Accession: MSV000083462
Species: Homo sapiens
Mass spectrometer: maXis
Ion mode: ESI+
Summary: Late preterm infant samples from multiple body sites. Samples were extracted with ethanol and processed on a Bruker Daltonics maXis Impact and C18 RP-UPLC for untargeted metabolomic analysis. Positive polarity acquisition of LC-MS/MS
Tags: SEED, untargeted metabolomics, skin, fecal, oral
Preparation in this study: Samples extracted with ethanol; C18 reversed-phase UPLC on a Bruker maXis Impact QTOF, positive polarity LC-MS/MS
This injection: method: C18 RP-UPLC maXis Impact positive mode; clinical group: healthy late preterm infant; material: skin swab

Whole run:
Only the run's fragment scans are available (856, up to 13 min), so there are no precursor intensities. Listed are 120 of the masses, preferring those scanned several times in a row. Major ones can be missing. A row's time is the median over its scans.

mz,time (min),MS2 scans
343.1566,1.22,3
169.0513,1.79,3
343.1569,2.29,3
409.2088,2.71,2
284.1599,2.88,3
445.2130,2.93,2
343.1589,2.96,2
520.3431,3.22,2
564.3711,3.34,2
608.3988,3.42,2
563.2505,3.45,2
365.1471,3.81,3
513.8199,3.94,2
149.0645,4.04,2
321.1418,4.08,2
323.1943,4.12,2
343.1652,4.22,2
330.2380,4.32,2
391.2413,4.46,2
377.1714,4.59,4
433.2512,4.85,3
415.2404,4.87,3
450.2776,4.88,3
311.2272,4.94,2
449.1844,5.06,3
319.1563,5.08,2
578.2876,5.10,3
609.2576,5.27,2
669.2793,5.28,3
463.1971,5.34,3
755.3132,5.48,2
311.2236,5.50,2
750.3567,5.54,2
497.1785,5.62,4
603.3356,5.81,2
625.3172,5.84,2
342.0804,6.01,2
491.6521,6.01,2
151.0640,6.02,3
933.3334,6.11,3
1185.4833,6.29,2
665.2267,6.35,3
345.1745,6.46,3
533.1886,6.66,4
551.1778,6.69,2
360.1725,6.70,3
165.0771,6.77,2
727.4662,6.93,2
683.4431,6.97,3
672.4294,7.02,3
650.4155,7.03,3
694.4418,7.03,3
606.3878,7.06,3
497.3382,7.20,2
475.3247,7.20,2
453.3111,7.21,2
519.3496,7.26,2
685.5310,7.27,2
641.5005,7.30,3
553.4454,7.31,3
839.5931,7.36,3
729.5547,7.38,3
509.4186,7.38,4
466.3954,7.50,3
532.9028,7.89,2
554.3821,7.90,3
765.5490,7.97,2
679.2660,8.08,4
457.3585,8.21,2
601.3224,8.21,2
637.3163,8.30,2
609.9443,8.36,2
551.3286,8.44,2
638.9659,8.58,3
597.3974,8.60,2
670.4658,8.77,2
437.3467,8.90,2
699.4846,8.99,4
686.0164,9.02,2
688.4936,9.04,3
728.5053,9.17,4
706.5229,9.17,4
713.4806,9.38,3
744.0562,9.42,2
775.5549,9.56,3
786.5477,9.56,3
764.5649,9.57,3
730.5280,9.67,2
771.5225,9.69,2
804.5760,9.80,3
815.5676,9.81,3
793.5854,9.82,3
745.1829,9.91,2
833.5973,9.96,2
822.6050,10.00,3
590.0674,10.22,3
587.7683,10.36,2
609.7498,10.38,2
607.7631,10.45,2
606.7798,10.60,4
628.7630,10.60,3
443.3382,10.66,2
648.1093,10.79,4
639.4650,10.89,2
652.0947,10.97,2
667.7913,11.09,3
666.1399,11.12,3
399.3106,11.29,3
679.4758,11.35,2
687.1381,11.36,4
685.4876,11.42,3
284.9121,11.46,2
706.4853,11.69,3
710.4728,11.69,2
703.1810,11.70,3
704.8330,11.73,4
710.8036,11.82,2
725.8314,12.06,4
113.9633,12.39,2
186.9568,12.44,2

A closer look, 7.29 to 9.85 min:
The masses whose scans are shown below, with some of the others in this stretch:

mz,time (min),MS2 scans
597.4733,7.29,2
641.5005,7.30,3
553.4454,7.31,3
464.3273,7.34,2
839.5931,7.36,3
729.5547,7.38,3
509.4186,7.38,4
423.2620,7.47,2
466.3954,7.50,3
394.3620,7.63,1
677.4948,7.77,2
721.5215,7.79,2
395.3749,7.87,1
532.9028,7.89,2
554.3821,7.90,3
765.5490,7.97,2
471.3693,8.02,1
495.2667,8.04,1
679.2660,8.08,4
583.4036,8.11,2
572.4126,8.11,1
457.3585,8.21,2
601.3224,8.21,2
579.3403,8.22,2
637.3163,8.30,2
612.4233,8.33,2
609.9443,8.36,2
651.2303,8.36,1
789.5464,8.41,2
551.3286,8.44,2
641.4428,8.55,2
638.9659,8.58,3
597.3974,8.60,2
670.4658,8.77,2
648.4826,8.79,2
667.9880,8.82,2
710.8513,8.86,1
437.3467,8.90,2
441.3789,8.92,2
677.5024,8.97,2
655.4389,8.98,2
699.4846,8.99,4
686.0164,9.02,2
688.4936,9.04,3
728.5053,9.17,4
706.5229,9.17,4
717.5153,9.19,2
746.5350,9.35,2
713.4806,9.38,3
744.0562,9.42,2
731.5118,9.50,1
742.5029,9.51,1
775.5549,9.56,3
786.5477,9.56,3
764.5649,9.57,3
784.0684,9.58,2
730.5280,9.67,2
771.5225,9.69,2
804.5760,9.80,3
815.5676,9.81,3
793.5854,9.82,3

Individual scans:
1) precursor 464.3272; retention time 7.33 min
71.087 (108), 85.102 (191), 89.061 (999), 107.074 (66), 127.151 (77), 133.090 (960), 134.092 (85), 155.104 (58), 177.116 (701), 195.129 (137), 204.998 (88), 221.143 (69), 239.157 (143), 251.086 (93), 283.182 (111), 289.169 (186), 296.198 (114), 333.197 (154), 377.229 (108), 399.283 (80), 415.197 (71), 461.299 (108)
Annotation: By mass alone: 89.061 C4H9O2+, 85.102 C6H13+, 71.087 C5H11+. No confident formula. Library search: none.

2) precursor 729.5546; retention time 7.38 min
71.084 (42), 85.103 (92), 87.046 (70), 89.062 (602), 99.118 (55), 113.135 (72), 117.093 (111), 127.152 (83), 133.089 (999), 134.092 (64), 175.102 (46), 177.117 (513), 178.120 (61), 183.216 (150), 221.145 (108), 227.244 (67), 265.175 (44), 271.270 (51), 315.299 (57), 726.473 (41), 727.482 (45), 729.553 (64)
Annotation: By mass alone: 117.093 C6H13O2+, 99.118 C7H15+, 89.062 C4H9O2+, 87.046 C4H7O2+, 85.103 C6H13+. No confident formula. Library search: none.

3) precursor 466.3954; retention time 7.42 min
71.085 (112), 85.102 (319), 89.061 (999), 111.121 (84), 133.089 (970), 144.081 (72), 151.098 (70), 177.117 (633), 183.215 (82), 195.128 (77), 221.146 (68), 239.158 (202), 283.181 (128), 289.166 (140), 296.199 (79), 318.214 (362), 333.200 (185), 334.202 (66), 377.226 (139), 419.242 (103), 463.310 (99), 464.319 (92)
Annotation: By mass alone: 89.061 C4H9O2+, 85.102 C6H13+, 71.085 C5H11+. No confident formula. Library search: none.

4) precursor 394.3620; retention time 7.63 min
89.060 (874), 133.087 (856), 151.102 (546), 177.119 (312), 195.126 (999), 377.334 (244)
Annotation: Mass differences fit NH3 to 377.334. By mass alone: 89.060 C4H9O2+. No confident formula. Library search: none.

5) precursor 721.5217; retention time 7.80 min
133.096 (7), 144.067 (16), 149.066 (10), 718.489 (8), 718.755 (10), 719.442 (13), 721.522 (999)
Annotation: Ion formula probably C40H74NaO9+. This ion alone may not settle the call.

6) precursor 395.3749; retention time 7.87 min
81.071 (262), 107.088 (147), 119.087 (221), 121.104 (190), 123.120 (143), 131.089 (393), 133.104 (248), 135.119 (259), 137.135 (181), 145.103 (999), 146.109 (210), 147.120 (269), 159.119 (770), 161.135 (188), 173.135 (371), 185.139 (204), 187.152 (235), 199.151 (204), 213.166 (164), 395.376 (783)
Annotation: By mass alone: 107.088 C8H11+, 81.071 C6H9+. No confident formula. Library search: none.

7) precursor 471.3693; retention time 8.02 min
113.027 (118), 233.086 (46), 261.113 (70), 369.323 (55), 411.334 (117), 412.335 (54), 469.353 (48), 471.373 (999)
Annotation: Ion formula probably C27H51O6+. This scan alone may not settle the call.

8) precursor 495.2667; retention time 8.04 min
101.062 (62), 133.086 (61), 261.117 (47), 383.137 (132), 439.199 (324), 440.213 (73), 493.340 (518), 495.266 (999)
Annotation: The ion is C30H40O4P+. This scan alone may not settle the call.

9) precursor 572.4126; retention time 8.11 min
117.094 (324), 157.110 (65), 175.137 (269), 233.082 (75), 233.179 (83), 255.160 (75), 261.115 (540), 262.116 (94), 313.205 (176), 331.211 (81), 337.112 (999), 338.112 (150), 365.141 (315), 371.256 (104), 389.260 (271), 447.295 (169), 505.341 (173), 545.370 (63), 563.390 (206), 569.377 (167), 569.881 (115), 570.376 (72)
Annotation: Ion formula probably C31H58NO8+. The call may need more than this one scan. Much of the strong signal is not assigned to this ion.

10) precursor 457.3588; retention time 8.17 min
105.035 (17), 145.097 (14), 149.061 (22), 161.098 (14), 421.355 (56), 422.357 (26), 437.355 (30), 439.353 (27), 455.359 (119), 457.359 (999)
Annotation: Ion formula probably C30H47O3+. The selected precursor is its M+2 isotope peak.

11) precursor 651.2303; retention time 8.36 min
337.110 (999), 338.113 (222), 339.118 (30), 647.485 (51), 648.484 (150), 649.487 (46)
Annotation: Tentative formulas, best first: C31H39O15+, score 0.25. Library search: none.

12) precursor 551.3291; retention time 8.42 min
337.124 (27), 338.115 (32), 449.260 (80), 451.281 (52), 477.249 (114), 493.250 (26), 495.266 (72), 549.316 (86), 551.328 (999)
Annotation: C33H44FN2O4+; most likely C33H43FN2O4 as [M+H]+. No structure assigned. This scan alone may not settle the call.
Structure candidates for C33H43FN2O4 [M+H]+, most likely first: Cc1nc2c(cc(C3CCC(C)(C)CC3)n2C)c(-c2cc(F)c3c(c2C)CCCO3)c1C(OC(C)(C)C)C(=O)O, p=0.27; other, p=0.73
Peaks: 337.124 = C21H18FO3+; 477.249 = C30H34FO4+; 493.250 = C29H34FN2O4+; 495.266 = C29H36FN2O4+; 551.328 = precursor

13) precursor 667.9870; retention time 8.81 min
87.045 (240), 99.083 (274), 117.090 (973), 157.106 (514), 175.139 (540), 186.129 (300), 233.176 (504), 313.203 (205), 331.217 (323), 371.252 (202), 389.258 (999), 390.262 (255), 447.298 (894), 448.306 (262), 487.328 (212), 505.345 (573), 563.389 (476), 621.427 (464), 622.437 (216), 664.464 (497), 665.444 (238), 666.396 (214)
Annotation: By mass alone: 99.083 C6H11O+, 87.045 C4H7O2+. No confident formula. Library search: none.

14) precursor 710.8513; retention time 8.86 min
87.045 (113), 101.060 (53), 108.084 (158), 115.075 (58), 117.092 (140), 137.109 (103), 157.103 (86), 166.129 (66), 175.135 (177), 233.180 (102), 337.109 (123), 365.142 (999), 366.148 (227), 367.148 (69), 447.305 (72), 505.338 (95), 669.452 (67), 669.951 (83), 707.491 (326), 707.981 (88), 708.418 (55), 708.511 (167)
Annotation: By mass alone: 137.109 C8H13N2+, 87.045 C4H7O2+. No confident formula. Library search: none.

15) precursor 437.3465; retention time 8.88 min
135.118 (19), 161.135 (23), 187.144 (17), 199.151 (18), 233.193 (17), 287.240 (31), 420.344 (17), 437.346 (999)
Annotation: The ion is C30H45O2+. This scan alone may not settle the call.
Peaks: 135.118 = C10H15+; 233.193 = C16H25O+; 287.240 = C20H31O+; 437.346 = precursor

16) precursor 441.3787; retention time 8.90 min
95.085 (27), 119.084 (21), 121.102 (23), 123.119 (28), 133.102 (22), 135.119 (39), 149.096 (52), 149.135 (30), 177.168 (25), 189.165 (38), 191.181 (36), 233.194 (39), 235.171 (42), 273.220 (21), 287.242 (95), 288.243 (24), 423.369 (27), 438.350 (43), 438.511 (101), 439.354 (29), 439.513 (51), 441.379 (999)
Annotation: Ion formula probably C30H49O2+. This scan alone may not settle the call.

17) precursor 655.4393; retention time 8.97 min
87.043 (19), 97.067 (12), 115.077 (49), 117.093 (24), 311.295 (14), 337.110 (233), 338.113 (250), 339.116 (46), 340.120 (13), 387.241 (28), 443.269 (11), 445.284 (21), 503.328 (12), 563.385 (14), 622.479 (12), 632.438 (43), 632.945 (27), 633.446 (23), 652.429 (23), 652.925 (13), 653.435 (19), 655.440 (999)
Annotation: By mass alone: 117.093 C6H13O2+, 87.043 C4H7O2+. No confident formula. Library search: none.

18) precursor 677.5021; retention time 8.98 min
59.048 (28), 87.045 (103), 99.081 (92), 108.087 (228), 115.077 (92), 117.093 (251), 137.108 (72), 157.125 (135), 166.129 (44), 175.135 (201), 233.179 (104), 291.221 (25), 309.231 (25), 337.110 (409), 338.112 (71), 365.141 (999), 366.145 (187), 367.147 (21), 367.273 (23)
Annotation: Ion formula probably C37H70N2NaO7+. This scan alone may not settle the call.

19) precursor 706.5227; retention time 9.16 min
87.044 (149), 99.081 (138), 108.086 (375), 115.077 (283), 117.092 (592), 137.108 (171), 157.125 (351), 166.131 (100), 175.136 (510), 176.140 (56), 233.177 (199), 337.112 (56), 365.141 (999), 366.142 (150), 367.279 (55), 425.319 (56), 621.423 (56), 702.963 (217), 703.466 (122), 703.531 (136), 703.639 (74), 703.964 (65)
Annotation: By mass alone: 137.108 C8H13N2+, 87.044 C4H7O2+. No confident formula. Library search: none.

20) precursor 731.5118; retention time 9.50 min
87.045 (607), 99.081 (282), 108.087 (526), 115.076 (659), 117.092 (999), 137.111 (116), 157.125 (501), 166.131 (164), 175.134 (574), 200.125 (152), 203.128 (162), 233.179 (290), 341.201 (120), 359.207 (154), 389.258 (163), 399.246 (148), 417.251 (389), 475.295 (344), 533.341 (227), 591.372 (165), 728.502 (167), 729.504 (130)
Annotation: By mass alone: 87.045 C4H7O2+. No confident formula. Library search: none.

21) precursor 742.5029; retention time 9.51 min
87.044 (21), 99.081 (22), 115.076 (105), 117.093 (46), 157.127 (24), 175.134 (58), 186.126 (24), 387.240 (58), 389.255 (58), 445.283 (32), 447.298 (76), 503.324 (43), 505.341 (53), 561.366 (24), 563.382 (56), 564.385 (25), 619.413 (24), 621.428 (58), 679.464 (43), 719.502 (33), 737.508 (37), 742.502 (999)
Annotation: By mass alone: 87.044 C4H7O2+. Tentative formulas, best first: C40H73NO9P+, score 0.37. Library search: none.

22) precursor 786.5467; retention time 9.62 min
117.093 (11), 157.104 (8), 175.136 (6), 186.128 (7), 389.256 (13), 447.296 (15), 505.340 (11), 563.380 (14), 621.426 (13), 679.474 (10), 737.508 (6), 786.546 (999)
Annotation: Ion formula probably C44H78NNaO7P+. This ion alone may not settle the call.
Peaks: 117.093 = C6H13O2+; 186.128 = C13H16N+; 786.546 = precursor

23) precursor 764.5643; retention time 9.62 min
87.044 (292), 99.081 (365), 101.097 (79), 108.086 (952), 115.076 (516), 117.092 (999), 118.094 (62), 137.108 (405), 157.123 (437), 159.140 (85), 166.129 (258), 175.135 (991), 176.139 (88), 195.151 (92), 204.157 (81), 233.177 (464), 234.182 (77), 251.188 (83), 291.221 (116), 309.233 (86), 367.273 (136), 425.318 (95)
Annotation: A weak lead: PC O-36:6, C44H78NO7P, [M+H]+. This scan alone may not settle the call.
Peaks: 87.044 = C4H7O2+; 99.081 = C6H11O+; 101.097 = C6H13O+; 115.076 = C6H11O2+; 117.092 = C6H13O2+; 157.123 = C9H17O2+; 159.140 = C9H19O2+; 175.135 = C9H19O3+; 425.318 = C25H46O3P+

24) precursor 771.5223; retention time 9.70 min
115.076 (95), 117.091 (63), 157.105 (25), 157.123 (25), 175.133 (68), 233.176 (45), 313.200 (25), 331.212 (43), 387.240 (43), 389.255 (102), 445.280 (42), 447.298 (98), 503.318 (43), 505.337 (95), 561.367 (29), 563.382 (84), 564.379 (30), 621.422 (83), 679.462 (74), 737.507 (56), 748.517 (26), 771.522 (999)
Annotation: No confident formula. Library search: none.

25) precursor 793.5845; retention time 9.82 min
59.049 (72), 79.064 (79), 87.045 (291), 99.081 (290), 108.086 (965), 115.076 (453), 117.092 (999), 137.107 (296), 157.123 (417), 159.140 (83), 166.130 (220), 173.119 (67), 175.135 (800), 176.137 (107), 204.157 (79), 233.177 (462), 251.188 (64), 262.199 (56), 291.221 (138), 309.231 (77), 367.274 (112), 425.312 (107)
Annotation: By mass alone: 159.140 C9H19O2+, 87.045 C4H7O2+, 59.049 C3H7O+. No confident formula. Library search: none.

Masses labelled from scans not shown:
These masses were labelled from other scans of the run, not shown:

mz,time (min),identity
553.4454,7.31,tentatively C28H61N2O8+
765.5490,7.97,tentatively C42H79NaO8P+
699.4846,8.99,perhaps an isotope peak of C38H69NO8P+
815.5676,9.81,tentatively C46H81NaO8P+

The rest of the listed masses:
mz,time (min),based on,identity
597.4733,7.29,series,"likely an ethoxylated polymer, in a series 44.026 Da apart in neutral mass"
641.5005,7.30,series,"likely an ethoxylated polymer, in a series 44.026 Da apart in neutral mass"
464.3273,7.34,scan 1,no label
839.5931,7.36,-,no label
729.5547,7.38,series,"likely an ethoxylated polymer, in a series 44.026 Da apart in neutral mass"
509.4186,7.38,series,"likely an ethoxylated polymer, in a series 44.026 Da apart in neutral mass"
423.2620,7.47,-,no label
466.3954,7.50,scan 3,no label
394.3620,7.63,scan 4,no label
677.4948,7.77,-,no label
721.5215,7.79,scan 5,tentatively C40H74NaO9+
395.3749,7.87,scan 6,no label
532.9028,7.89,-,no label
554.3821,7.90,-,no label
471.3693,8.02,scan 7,tentatively C27H51O6+
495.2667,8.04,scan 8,probably C30H40O4P+
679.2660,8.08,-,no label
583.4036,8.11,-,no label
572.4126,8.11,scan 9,tentatively C31H58NO8+ (the spectrum may be mixed)
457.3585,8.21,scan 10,perhaps an isotope peak of C30H47O3+
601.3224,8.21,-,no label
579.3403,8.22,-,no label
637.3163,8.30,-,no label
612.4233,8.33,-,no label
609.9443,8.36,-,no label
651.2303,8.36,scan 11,no label
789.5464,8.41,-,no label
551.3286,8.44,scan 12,probably C33H43FN2O4 [M+H]+
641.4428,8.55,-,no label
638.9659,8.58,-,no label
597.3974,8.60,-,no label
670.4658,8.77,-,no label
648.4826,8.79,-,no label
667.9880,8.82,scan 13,no label
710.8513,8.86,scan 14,no label
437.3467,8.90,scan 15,probably C30H45O2+
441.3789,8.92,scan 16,tentatively C30H49O2+
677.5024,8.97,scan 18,tentatively C37H70N2NaO7+
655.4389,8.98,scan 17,no label
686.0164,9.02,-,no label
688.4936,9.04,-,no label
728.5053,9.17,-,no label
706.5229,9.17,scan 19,no label
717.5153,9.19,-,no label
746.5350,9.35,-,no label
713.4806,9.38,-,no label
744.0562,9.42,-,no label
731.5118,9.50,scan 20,no label
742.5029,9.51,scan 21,no label
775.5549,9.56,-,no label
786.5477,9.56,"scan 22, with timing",probably [M+Na]+ of the molecule that gives 764.5649 (tentatively PC O-36:6)
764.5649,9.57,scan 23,"tentatively PC O-36:6, C44H78NO7P [M+H]+"
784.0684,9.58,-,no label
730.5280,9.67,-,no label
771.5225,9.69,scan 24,no label
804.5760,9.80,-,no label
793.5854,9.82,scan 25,no label

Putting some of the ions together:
- At 9.57 min, 2 masses probably come from one molecule, tentatively PC O-36:6 (C44H78NO7P): 764.5649 [M+H]+ and 786.5477 [M+Na]+.